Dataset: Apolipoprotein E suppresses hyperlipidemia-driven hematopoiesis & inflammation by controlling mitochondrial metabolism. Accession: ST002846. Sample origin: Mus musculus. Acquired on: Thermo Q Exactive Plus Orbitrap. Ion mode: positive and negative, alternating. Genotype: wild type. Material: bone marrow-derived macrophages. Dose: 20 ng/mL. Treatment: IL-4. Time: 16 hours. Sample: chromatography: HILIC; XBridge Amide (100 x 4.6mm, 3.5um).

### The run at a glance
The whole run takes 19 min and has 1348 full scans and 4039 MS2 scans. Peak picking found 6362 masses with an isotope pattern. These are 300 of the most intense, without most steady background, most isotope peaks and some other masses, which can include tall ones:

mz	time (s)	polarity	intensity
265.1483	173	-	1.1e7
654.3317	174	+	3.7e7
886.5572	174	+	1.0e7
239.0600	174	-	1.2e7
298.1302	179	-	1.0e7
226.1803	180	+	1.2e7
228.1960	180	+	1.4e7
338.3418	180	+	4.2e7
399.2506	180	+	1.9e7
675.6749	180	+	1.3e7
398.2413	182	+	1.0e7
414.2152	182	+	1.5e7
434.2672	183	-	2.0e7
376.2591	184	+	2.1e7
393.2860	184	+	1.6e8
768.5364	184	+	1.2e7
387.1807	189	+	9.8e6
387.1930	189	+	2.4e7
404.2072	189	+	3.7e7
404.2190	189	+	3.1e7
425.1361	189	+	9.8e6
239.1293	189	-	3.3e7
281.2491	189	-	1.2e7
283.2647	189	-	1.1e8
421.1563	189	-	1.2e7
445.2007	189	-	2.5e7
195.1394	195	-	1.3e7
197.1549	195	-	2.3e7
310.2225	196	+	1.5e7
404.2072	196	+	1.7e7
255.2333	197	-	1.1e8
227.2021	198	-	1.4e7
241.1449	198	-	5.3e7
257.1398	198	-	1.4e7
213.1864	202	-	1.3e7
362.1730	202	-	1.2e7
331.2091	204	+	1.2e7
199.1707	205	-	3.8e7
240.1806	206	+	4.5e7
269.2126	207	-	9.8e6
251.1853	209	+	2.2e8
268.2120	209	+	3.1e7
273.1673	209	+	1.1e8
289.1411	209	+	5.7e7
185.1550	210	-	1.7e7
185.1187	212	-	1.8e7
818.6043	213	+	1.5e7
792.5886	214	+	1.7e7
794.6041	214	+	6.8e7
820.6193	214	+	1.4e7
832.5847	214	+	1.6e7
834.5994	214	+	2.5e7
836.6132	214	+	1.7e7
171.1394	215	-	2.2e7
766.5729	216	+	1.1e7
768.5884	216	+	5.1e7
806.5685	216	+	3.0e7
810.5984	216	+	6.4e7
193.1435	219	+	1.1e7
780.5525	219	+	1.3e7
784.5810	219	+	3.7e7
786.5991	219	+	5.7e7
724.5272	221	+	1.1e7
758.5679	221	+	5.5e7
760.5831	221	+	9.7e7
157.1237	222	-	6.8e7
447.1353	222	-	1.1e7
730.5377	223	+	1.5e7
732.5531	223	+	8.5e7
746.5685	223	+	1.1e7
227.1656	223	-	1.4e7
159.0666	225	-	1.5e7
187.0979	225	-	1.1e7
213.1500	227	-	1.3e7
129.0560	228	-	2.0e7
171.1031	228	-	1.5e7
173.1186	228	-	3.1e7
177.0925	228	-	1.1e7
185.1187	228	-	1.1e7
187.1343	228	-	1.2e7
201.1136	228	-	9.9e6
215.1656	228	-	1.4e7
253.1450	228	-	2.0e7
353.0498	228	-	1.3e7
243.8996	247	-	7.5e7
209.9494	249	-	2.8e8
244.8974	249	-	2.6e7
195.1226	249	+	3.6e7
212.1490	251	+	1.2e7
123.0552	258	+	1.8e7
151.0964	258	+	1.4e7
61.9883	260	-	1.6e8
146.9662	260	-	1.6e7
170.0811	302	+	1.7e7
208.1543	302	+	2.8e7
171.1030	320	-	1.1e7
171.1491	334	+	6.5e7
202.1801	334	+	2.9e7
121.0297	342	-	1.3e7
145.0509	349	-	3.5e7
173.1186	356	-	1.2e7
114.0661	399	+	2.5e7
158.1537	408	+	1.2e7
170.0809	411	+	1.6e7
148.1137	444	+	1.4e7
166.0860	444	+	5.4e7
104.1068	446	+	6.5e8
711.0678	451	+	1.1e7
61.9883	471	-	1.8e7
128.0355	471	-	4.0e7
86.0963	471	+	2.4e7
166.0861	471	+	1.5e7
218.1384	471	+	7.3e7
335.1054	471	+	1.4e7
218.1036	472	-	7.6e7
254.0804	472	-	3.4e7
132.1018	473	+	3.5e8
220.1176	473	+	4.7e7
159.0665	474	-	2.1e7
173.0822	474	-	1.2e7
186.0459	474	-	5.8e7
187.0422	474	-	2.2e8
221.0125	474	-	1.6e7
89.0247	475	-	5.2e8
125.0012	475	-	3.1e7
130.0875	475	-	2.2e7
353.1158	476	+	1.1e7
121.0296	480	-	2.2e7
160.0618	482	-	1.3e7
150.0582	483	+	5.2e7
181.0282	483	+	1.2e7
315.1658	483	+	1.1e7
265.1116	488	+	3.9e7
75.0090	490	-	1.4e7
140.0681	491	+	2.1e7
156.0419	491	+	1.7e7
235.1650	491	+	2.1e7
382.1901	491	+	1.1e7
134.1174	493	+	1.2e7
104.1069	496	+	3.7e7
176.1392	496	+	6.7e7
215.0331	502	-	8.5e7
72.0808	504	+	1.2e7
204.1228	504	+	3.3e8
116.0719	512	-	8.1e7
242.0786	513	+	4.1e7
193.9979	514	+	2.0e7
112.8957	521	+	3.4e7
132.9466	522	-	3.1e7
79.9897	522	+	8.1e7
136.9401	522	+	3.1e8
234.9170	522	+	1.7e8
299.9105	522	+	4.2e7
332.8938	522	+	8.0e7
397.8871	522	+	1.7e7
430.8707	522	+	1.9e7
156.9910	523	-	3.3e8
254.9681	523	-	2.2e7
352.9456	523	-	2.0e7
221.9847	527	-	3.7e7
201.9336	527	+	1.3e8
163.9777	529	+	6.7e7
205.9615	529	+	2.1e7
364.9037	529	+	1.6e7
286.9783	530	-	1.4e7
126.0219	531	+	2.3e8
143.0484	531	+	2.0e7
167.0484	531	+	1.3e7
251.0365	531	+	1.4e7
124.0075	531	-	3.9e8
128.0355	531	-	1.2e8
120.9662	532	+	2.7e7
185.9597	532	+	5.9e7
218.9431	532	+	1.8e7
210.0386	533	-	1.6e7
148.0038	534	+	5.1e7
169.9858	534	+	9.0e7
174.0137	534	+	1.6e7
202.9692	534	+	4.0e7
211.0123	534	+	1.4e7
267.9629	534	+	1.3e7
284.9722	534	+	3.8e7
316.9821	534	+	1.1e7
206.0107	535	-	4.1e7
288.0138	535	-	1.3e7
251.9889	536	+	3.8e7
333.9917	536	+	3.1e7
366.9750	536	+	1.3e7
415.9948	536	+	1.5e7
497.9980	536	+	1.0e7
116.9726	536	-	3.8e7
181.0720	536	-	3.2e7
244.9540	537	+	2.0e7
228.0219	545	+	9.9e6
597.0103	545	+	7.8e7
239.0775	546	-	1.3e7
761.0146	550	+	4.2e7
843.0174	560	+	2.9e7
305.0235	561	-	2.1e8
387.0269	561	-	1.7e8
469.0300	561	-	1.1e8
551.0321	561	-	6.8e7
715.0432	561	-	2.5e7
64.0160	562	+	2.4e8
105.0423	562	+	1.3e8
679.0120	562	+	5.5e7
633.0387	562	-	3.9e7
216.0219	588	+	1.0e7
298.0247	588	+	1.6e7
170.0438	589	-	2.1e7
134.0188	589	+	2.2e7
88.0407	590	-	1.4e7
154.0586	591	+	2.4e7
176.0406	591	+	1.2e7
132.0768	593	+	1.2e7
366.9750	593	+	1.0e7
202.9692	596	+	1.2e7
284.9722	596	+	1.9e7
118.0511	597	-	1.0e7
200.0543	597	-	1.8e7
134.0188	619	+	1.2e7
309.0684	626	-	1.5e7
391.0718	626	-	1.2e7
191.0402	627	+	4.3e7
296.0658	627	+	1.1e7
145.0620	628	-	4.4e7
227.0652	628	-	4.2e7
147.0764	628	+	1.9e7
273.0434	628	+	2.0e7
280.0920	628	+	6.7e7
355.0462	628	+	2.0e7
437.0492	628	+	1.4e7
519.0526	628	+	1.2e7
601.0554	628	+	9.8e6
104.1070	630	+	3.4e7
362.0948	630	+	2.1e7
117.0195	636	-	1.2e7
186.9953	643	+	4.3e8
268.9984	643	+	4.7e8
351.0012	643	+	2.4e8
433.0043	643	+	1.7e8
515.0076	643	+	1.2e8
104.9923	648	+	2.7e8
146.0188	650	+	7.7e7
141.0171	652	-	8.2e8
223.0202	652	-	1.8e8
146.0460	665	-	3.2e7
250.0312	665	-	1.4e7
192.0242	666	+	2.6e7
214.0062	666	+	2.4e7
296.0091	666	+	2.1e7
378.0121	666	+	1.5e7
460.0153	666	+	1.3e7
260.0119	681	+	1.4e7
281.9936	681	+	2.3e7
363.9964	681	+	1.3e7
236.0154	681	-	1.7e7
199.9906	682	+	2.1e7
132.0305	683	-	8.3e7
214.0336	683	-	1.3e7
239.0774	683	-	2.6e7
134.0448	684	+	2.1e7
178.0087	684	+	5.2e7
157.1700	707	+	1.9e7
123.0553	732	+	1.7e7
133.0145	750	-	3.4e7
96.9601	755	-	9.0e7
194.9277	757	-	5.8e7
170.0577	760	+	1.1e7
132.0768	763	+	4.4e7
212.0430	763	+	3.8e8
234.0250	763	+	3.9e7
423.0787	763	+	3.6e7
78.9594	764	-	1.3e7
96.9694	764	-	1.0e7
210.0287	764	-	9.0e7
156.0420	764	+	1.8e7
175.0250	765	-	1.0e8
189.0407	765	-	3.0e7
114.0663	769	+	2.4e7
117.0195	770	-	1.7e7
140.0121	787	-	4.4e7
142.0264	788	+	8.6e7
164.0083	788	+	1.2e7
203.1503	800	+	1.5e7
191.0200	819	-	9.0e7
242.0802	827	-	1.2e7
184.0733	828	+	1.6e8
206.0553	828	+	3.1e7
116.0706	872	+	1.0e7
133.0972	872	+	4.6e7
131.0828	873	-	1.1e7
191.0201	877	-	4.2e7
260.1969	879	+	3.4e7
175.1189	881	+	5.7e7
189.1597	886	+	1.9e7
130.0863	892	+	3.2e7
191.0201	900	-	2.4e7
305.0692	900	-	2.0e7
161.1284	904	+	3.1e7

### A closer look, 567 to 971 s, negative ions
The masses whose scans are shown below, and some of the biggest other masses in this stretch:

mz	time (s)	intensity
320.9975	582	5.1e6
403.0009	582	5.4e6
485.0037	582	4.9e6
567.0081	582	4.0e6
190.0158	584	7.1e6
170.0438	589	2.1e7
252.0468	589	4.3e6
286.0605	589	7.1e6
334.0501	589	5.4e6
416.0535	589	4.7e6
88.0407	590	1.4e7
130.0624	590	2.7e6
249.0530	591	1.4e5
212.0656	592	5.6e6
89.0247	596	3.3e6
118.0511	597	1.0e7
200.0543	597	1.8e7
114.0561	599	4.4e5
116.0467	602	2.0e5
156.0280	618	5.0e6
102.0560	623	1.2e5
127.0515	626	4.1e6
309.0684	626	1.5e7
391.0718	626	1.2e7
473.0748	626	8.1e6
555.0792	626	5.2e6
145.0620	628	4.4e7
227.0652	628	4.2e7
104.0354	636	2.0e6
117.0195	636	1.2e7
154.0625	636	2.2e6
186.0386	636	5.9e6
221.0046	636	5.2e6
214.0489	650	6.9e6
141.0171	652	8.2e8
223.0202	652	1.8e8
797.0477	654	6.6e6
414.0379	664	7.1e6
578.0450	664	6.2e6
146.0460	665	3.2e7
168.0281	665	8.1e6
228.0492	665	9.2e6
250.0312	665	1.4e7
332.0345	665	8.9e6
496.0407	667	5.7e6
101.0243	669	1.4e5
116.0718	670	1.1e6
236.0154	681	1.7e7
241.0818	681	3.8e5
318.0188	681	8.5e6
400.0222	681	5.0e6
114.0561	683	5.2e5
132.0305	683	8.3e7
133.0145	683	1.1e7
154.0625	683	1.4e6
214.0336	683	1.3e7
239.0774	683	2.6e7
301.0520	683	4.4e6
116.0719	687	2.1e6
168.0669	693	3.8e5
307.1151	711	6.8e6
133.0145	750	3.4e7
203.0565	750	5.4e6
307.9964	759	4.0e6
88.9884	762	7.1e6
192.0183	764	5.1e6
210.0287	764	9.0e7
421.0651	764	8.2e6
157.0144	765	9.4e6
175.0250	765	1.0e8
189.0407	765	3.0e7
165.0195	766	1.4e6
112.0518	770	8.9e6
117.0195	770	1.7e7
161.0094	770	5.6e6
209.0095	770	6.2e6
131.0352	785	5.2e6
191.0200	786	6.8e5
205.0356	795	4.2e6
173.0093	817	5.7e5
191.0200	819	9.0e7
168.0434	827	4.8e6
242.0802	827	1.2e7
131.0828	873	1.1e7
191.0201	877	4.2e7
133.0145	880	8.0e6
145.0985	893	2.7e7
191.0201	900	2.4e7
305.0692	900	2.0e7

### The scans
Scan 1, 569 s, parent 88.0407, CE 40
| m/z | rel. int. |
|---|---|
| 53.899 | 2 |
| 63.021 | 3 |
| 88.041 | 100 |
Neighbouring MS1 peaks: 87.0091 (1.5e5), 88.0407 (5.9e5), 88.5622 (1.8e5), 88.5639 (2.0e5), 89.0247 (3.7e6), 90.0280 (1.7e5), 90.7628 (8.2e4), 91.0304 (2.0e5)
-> Composition C3H6NO2-; not identified further. This scan alone may not settle the call.

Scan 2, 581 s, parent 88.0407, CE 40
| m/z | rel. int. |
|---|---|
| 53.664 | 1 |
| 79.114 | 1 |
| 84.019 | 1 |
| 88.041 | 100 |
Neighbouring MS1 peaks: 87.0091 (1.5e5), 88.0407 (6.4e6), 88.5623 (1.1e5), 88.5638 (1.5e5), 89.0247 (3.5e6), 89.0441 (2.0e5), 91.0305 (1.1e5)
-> Ion formula probably C3H6NO2-. May be an in-source fragment.

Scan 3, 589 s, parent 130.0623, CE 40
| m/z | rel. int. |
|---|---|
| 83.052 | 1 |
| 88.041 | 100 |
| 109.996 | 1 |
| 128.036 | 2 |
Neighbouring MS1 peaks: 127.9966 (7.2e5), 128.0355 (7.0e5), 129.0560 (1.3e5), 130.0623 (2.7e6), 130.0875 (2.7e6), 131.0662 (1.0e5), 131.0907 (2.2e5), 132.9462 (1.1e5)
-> Likely formula C4H9N3O2 ([M-H]-, ion C4H8N3O2-). The spectrum may be mixed.
Structure candidates for C4H9N3O2 [M-H]-, most likely first:
Creatine, CN(CC(=O)O)C(=N)N, p=34%
3-Guanidinopropionic acid, NC(N)=NCCC(=O)O, p=5%
2-carbamimidamidopropanoic acid, CC(NC(=N)N)C(=O)O, p=3%
not listed, p=58%

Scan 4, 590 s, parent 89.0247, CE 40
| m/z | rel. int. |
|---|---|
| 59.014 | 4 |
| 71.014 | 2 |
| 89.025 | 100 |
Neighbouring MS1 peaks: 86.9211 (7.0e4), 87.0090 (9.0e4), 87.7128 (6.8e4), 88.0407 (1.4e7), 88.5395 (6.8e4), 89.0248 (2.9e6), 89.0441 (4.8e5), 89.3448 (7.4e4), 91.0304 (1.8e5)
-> Peaks explained: 71.014 C3H3O2-, 59.014 C2H3O2-. Tentatively Glyceraldehyde, O=CC(O)CO or a related isomer (C3H6O3, [M-H]-).

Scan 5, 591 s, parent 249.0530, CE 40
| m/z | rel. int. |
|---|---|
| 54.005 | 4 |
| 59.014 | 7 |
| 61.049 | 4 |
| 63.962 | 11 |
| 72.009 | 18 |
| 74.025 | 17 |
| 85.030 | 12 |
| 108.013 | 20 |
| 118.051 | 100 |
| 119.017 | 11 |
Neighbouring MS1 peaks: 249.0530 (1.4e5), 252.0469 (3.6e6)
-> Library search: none. Candidate ion formulas, none certain: C11H9N2O5- 0.11. Low-mass fragments fit 85.030 C4H5O2-, 74.025 C2H4NO2-, 72.009 C2H2NO2-, 59.014 C2H3O2-. Possible markers: 74.025 (glycinate).

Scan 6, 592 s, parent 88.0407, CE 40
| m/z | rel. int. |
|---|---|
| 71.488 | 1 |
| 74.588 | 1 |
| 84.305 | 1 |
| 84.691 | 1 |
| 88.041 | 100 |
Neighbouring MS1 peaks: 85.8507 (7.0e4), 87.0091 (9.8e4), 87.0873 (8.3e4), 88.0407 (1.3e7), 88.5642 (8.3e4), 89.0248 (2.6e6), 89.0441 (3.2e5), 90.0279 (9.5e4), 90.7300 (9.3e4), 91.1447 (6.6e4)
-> Ion formula probably C3H6NO2-. May be an in-source fragment.

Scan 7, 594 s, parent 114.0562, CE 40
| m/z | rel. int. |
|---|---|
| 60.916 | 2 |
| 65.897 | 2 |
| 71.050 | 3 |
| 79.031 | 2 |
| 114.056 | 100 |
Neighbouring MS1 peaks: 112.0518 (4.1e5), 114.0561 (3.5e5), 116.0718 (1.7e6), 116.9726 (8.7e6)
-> Likely formula C5H9NO2 ([M-H]-, ion C5H8NO2-).

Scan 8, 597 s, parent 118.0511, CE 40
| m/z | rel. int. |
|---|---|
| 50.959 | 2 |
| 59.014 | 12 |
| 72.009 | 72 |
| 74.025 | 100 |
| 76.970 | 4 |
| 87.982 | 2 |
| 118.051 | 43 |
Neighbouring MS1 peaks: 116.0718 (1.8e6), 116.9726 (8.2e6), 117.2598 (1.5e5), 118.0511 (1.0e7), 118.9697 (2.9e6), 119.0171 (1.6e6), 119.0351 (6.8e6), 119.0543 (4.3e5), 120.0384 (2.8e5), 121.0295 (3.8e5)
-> Fragments: 74.025 C2H4NO2-, 72.009 C2H2NO2-, 59.014 C2H3O2-. [M-H]- of C4H9NO3; best candidate, uncertain: threonine, CC(O)C(N)C(=O)O. Likely class: Carboxylic acids and derivatives.
Structure candidates for C4H9NO3 [M-H]-, most likely first:
threonine, CC(O)C(N)C(=O)O, p=67%
not listed, p=33%

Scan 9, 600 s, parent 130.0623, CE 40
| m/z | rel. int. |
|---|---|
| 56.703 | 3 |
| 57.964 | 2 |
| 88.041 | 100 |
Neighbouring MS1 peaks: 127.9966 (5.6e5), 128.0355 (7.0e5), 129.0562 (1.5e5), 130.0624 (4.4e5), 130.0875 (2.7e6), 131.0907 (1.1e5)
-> Likely formula C4H9N3O2 ([M-H]-, ion C4H8N3O2-). This scan alone may not settle the call. The spectrum may be mixed.
Structure candidates for C4H9N3O2 [M-H]-, most likely first:
Creatine, CN(CC(=O)O)C(=N)N, p=31%
3-Guanidinopropionic acid, NC(N)=NCCC(=O)O, p=4%
2-carbamimidamidopropanoic acid, CC(NC(=N)N)C(=O)O, p=3%
not listed, p=62%

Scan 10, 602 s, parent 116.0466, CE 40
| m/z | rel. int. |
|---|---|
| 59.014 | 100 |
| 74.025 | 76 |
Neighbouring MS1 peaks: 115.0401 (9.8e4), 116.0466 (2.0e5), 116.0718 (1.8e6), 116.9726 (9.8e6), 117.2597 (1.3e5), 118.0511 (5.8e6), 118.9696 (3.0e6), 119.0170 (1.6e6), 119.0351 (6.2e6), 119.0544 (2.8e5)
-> Assigned product ions: 74.025 C2H4NO2-, 59.014 C2H3O2-. Likely formula C3H7N3O2 ([M-H]-, ion C3H6N3O2-).

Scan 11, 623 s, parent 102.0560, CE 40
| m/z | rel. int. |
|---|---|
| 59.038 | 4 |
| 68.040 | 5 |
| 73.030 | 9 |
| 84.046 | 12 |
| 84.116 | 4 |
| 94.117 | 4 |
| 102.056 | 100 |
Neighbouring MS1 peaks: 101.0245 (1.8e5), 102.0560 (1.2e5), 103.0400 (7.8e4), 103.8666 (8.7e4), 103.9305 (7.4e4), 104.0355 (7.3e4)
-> Composition C4H8NO2-; not identified further. May be an in-source fragment.

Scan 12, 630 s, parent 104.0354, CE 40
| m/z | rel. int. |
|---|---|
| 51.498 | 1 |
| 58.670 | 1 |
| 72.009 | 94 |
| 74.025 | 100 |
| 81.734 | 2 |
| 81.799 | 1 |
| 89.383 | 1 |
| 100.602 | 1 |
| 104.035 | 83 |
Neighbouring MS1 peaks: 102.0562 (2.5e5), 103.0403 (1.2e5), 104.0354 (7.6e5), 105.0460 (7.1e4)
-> Fragment formulas: 74.025 C2H4NO2-, 72.009 C2H2NO2-. [M-H]- of C3H7NO3, probably SERINE, NC(CO)C(=O)O. Likely class: Carboxylic acids and derivatives.
Structure candidates for C3H7NO3 [M-H]-, most likely first:
SERINE, NC(CO)C(=O)O, p=89%
not listed, p=11%

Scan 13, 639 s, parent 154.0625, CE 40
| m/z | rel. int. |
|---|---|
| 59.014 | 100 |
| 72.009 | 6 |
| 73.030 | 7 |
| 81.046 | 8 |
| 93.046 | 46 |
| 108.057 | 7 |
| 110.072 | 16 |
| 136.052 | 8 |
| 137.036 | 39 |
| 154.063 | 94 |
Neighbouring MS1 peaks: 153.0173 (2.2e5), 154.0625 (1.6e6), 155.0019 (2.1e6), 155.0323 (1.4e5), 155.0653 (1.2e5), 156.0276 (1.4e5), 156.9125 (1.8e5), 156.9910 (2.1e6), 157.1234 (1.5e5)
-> Assigned product ions: 93.046 C5H5N2-, 59.014 C2H3O2-. Composition C6H8N3O2-; not identified further. Likely class: Carboxylic acids and derivatives.

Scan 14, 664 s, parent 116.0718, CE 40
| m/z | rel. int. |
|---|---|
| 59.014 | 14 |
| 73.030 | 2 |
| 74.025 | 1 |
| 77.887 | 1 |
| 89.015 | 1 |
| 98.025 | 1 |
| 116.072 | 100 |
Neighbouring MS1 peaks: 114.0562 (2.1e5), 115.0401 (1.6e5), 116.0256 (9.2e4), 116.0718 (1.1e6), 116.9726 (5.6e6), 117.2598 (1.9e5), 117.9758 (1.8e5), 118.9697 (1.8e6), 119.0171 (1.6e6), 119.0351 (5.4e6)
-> Assigned product ions: 74.025 C2H4NO2-, 73.030 C3H5O2-, 59.014 C2H3O2-. Composition C5H10NO2-; not identified further. Likely class: Carboxylic acids and derivatives.

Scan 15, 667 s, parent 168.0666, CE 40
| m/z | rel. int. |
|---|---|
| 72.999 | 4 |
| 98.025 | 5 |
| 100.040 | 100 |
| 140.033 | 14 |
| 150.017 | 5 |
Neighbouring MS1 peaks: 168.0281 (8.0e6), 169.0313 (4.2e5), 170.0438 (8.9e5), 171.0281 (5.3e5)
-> Assigned ions: 100.040 C4H6NO2-, 98.025 C4H4NO2-. Composition C8H10NO3-; not identified further.

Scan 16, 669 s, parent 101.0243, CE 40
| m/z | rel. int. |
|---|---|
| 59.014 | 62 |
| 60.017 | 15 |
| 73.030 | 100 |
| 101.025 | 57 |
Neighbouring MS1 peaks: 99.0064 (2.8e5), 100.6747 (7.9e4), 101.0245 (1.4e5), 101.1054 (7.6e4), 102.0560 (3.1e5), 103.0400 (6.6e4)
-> Peaks explained: 73.030 C3H5O2-, 59.014 C2H3O2-. Composition C4H5O3-; not identified further.

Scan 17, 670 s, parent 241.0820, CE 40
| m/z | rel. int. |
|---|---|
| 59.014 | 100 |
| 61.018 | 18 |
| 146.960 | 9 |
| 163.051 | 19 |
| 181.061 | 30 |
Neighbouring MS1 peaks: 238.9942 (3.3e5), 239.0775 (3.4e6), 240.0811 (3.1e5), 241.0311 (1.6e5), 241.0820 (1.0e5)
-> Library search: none. Candidate ion formulas, none certain: C10H13N2O5- 0.23. Mass differences fit C2H4O2 to 181.061. Low-mass fragments fit 59.014 C2H3O2-. The spectrum may be mixed.

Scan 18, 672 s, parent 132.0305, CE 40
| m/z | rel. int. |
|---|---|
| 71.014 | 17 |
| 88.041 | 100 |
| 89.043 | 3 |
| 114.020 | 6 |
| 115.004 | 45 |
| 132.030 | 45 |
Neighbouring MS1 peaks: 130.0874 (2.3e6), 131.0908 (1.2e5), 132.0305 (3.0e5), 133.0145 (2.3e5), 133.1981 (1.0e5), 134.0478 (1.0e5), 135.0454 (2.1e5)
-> Fragments: 115.004 C4H3O4-, 88.041 C3H6NO2-, 71.014 C3H3O2-. C4H7NO4, seen as [M-H]-; assigned to Aspartic acid, NC(CC(=O)O)C(=O)O. Likely class: Carboxylic acids and derivatives.
Structure candidates for C4H7NO4 [M-H]-, most likely first:
Aspartic acid, NC(CC(=O)O)C(=O)O, p=97%
not listed, p=3%

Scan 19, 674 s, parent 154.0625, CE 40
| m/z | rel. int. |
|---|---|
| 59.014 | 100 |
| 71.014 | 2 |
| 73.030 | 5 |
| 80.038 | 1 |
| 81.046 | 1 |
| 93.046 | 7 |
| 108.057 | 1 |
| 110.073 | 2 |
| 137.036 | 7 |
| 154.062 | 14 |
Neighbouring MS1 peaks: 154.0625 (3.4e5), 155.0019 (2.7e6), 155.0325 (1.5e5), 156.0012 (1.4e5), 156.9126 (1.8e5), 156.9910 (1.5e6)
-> Fragments: 137.036 C6H5N2O2-, 93.046 C5H5N2-, 59.014 C2H3O2-. Composition C6H8N3O2-; not identified further. Likely class: Carboxylic acids and derivatives.

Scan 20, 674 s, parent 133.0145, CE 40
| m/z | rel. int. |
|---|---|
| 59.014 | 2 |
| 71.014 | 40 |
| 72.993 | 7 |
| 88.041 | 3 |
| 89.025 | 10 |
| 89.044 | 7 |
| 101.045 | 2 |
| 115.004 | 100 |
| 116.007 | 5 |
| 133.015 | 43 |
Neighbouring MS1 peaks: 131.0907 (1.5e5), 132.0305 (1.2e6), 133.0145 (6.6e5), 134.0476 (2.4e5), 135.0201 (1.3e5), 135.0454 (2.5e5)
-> Fragments: 115.004 C4H3O4-, 71.014 C3H3O2-. Composition C4H5O5-; not identified further. Likely class: Hydroxy acids and derivatives.

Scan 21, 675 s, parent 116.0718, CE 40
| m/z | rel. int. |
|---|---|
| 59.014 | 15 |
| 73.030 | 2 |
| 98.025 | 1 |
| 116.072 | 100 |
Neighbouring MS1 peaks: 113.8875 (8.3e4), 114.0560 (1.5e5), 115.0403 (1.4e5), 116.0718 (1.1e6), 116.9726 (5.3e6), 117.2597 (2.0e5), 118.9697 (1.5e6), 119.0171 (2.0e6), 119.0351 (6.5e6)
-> Composition C5H10NO2-; not identified further. Likely class: Carboxylic acids and derivatives.

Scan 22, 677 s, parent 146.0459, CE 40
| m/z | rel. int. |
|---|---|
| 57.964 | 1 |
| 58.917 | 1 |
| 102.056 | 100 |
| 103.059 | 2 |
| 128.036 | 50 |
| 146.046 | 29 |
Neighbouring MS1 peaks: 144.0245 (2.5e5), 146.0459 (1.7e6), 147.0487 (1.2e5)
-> Peaks explained: 128.036 C5H6NO3-, 102.056 C4H8NO2-. Composition C5H8NO4-; not identified further. Likely class: Carboxylic acids and derivatives.

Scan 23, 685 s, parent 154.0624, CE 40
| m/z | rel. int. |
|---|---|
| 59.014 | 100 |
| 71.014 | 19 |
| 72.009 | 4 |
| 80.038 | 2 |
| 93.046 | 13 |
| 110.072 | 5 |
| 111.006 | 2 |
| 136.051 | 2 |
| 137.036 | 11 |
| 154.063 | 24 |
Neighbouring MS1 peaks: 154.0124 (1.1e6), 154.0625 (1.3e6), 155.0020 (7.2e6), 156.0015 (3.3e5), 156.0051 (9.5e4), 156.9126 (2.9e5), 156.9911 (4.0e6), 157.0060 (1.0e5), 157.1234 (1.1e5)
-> Peaks explained: 93.046 C5H5N2-, 71.014 C3H3O2-, 59.014 C2H3O2-. Composition C6H8N3O2-; not identified further. Likely class: Carboxylic acids and derivatives.

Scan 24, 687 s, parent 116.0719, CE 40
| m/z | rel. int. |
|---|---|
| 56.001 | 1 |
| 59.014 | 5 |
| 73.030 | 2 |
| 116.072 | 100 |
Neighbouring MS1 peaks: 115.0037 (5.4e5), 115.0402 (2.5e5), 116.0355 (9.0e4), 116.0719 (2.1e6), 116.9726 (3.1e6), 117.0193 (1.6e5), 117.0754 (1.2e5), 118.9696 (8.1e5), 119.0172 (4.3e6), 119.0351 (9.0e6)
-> Peaks explained: 73.030 C3H5O2-, 59.014 C2H3O2-. Composition C5H10NO2-; not identified further.

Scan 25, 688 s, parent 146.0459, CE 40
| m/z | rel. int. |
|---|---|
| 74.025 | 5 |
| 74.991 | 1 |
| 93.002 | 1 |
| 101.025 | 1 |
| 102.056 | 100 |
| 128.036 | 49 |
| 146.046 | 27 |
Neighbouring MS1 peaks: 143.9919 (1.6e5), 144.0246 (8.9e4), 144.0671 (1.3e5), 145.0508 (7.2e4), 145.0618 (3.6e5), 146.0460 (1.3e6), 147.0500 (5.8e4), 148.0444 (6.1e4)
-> Fragment formulas: 128.036 C5H6NO3-, 102.056 C4H8NO2-, 74.025 C2H4NO2-. C5H9NO4, seen as [M-H]-; assigned to glutamic acid, NC(CCC(=O)O)C(=O)O. Likely class: Carboxylic acids and derivatives.
Structure candidates for C5H9NO4 [M-H]-, most likely first:
glutamic acid, NC(CCC(=O)O)C(=O)O, p=96%
not listed, p=4%

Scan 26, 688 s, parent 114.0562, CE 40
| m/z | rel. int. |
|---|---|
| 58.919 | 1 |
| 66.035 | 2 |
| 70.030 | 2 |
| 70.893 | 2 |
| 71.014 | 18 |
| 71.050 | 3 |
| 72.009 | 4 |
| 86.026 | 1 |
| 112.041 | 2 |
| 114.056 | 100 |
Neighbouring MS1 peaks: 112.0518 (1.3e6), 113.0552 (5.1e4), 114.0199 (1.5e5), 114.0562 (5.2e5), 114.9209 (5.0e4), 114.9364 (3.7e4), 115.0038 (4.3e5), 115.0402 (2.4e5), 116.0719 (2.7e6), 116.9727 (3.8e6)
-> Assigned ions: 86.026 C3H4NO2-, 72.009 C2H2NO2-, 71.050 C4H7O-, 71.014 C3H3O2-, 70.030 C3H4NO-, 66.035 C4H4N-. Likely formula C5H9NO2 ([M-H]-, ion C5H8NO2-).
Structure candidates for C5H9NO2 [M-H]-, most likely first:
3-aminocyclobutane-1-carboxylic acid, NC1CC(C(=O)O)C1, p=7%
4-methylazetidine-2-carboxylic acid, CC1CC(C(=O)O)N1, p=5%
1-methylazetidine-2-carboxylic acid, CN1CCC1C(=O)O, p=4%
2-aminocyclobutane-1-carboxylic acid, NC1CCC1C(=O)O, p=4%
not listed, p=80%

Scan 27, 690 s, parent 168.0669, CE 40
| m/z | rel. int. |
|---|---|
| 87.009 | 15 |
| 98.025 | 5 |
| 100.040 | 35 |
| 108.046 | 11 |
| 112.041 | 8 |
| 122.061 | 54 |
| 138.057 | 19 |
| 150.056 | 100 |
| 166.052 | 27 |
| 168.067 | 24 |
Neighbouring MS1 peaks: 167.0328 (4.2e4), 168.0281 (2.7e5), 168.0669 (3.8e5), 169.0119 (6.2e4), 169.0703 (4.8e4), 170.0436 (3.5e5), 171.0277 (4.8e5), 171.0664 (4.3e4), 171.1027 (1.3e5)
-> Assigned ions: 150.056 C8H8NO2-, 138.057 C7H8NO2-, 122.061 C7H8NO-, 108.046 C6H6NO-. Putatively pyridoxine (C8H11NO3, [M-H]-): Cc1ncc(CO)c(CO)c1O. (Pyridines and derivatives)

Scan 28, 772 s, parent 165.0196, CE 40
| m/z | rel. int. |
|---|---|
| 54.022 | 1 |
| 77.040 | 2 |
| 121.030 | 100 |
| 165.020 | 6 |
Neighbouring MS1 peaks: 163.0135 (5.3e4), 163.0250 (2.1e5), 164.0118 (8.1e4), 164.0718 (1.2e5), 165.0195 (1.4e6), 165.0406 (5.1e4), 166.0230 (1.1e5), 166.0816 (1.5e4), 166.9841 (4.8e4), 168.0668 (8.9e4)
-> Likely formula C8H6O4 ([M-H]-, ion C8H5O4-).

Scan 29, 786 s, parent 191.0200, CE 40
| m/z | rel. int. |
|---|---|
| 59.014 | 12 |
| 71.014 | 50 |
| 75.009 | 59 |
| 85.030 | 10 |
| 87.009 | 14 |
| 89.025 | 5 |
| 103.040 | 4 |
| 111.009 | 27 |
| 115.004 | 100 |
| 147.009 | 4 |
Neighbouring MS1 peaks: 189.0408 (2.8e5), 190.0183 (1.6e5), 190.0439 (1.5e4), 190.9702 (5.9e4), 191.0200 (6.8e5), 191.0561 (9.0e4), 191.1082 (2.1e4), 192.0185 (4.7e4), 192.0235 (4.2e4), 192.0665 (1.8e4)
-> Composition C6H7O7-; not identified further.

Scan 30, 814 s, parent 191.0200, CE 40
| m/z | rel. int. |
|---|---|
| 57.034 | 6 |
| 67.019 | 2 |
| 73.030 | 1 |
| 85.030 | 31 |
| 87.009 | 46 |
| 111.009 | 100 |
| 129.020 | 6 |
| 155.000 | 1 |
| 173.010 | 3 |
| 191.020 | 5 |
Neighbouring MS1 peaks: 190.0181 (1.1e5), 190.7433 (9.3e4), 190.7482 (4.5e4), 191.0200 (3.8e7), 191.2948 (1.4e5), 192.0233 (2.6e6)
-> Fragments: 173.010 C6H5O6-, 129.020 C5H5O4-, 111.009 C5H3O3-, 87.009 C3H3O3-, 85.030 C4H5O2-, 57.034 C3H5O-. Neutral formula C6H8O7 ([M-H]-); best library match Citric acid, SMILES C(=O)(O)CC(O)(CC(=O)O)C(=O)O. Compound class: Organic acids and derivatives > Carboxylic acids and derivatives.

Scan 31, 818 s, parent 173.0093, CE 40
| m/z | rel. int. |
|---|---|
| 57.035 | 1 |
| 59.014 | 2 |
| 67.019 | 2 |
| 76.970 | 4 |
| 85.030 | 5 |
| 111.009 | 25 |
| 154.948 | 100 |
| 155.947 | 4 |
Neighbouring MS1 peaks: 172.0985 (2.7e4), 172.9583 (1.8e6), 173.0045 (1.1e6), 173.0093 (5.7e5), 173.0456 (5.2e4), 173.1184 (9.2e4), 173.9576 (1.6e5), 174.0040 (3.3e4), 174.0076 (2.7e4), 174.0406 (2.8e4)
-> Appears at about the same time as scan 30, and the two masses fit one molecule, C6H8O7, as [M-H]- there and [M-H-H2O]- here. The ion is then C6H5O6-.

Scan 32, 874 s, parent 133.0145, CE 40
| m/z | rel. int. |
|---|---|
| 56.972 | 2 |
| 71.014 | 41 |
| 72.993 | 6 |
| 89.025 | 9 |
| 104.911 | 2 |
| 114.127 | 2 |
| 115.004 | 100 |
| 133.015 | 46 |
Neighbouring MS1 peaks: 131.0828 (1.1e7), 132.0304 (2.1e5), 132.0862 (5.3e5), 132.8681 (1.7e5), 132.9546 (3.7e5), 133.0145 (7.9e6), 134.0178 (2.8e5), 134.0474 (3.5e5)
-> Fragment formulas: 115.004 C4H3O4-, 89.025 C3H5O3-, 71.014 C3H3O2-. [M-H]- of C4H6O5, probably Malic acid, O=C(O)CC(O)C(=O)O. Likely class: Hydroxy acids and derivatives.
Structure candidates for C4H6O5 [M-H]-, most likely first:
Malic acid, O=C(O)CC(O)C(=O)O, p=83%
2,3-dihydroxy-4-oxobutanoic acid, O=CC(O)C(O)C(=O)O, p=3%
not listed, p=14%

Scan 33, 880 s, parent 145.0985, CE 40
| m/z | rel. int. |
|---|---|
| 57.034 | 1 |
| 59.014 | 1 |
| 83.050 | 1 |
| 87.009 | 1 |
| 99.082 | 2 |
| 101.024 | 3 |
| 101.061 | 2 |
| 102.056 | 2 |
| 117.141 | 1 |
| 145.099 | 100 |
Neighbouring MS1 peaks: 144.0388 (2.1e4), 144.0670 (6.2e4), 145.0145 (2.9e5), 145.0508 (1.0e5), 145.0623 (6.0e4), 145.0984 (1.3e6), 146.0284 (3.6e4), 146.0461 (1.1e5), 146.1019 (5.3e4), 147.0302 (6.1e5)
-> Fragments: 102.056 C4H8NO2-, 101.061 C5H9O2-, 59.014 C2H3O2-, 57.034 C3H5O-. Composition C6H13N2O2-; not identified further.

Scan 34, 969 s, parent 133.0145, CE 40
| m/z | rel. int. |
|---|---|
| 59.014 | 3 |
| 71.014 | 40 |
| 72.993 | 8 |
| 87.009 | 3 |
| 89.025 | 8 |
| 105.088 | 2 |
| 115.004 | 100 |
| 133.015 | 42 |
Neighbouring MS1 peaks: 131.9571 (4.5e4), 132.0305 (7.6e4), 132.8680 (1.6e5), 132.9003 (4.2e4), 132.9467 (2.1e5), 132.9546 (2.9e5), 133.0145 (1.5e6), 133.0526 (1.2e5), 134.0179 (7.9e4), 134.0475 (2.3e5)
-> Fragment formulas: 115.004 C4H3O4-, 72.993 C2HO3-, 71.014 C3H3O2-. [M-H]-, C4H6O5, O=C(O)CC(O)C(=O)O, Malic acid [level 2]. Class: Organic acids and derivatives / Hydroxy acids and derivatives.

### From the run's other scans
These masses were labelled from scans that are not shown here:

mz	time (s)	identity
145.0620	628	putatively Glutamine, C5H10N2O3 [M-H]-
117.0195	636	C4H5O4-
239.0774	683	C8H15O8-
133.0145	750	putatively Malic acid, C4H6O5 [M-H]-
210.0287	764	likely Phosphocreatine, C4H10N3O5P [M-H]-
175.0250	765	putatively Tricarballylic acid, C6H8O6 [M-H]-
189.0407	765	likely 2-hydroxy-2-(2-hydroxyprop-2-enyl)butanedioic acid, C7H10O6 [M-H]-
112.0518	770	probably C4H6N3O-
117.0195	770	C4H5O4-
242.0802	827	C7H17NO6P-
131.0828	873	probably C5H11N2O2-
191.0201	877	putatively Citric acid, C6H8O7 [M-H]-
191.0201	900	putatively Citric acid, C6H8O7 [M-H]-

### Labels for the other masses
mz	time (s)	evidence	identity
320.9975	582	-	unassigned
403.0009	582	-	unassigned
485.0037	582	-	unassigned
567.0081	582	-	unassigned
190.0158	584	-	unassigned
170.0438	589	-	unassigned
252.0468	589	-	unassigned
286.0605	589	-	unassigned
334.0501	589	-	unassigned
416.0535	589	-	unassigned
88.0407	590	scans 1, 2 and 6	probably C3H6NO2-
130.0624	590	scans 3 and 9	probably C4H9N3O2 [M-H]- (the spectrum may be mixed)
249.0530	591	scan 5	unassigned
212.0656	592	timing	probably [M-H+CH3COONa]- of the molecule that gives 130.0624 (C4H9N3O2)
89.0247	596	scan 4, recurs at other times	tentatively Glyceraldehyde or an isomer, C3H6O3 [M-H]- (perhaps background, or a peak's tail)
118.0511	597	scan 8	tentatively threonine, C4H9NO3 [M-H]-
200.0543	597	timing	probably [M-H+CH3COONa]- of the molecule that gives 118.0511 (tentatively threonine)
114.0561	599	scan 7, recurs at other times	probably C5H9NO2 [M-H]- (perhaps background, or a peak's tail)
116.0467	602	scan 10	probably C3H7N3O2 [M-H]-
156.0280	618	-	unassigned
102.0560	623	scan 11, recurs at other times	C4H8NO2- (perhaps background, or a peak's tail)
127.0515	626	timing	probably [M-H-H2O]- of the molecule that gives 145.0620 (putatively Glutamine)
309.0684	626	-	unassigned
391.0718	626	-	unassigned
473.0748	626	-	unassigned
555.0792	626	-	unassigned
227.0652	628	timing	probably [M-H+CH3COONa]- of the molecule that gives 145.0620 (putatively Glutamine)
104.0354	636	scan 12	likely SERINE, C3H7NO3 [M-H]-
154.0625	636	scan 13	C6H8N3O2-
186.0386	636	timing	probably [M-H+CH3COONa]- of the molecule that gives 104.0354 (likely SERINE)
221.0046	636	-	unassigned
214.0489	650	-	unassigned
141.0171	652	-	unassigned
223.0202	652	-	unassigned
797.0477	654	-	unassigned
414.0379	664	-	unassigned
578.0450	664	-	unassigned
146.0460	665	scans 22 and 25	glutamic acid, C5H9NO4 [M-H]-
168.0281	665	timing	probably [M+Na-2H]- of the molecule that gives 146.0460 (glutamic acid)
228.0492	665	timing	probably [M-H+CH3COONa]- of the molecule that gives 146.0460 (glutamic acid)
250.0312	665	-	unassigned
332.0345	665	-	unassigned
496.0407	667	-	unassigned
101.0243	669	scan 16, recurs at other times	C4H5O3- (perhaps background, or a peak's tail)
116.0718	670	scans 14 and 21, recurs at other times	C5H10NO2- (perhaps background, or a peak's tail)
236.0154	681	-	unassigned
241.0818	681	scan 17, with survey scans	probably an isotope peak of 239.0774
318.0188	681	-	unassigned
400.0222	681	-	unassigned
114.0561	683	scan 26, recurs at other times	probably C5H9NO2 [M-H]- (perhaps background, or a peak's tail)
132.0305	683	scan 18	Aspartic acid, C4H7NO4 [M-H]-
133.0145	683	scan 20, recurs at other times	C4H5O5- (perhaps background, or a peak's tail)
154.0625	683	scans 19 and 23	C6H8N3O2-
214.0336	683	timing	probably [M-H+CH3COONa]- of the molecule that gives 132.0305 (Aspartic acid)
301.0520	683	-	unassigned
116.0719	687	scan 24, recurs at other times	C5H10NO2- (perhaps background, or a peak's tail)
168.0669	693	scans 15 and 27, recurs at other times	putatively pyridoxine, C8H11NO3 [M-H]- (perhaps background, or a peak's tail)
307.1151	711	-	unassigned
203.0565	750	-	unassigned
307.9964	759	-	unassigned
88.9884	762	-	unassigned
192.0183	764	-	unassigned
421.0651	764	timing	probably [2M-H]- of the molecule that gives 210.0287 (likely Phosphocreatine)
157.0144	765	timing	probably [M-H-H2O]- of the molecule that gives 175.0250 (putatively Tricarballylic acid)
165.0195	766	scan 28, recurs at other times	probably C8H6O4 [M-H]- (perhaps background, or a peak's tail)
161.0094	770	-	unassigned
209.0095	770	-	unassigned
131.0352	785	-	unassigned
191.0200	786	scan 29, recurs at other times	C6H7O7- (perhaps background, or a peak's tail)
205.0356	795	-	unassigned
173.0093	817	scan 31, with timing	probably [M-H-H2O]- of the molecule that gives 191.0200 (putatively Citric acid)
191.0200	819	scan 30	putatively Citric acid, C6H8O7 [M-H]-
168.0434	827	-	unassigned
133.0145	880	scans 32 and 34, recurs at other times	likely Malic acid, C4H6O5 [M-H]- (perhaps background, or a peak's tail)
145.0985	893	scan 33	C6H13N2O2-
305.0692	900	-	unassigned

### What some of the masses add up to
- At 590 s, 2 masses probably come from one molecule, C4H9N3O2: 130.0624 [M-H]- and 212.0656 [M-H+CH3COONa]-.
- At 597 s, 2 masses probably come from one molecule, tentatively threonine (C4H9NO3): 118.0511 [M-H]- and 200.0543 [M-H+CH3COONa]-.
- At 628 s, 3 masses probably come from one molecule, putatively Glutamine (C5H10N2O3): 145.0620 [M-H]-, 227.0652 [M-H+CH3COONa]- and 127.0515 [M-H-H2O]-.
- At 636 s, 2 masses probably come from one molecule, likely SERINE (C3H7NO3): 104.0354 [M-H]- and 186.0386 [M-H+CH3COONa]-.
- At 665 s, 3 masses probably come from one molecule, glutamic acid (C5H9NO4): 146.0460 [M-H]-, 168.0281 [M+Na-2H]- and 228.0492 [M-H+CH3COONa]-.
- At 683 s, 2 masses probably come from one molecule, Aspartic acid (C4H7NO4): 132.0305 [M-H]- and 214.0336 [M-H+CH3COONa]-.
- At 764 s, 2 masses probably come from one molecule, likely Phosphocreatine (C4H10N3O5P): 210.0287 [M-H]- and 421.0651 [2M-H]-.
- At 765 s, 2 masses probably come from one molecule, putatively Tricarballylic acid (C6H8O6): 175.0250 [M-H]- and 157.0144 [M-H-H2O]-.
- At 819 s, 2 masses probably come from one molecule, putatively Citric acid (C6H8O7): 191.0200 [M-H]- and 173.0093 [M-H-H2O]-.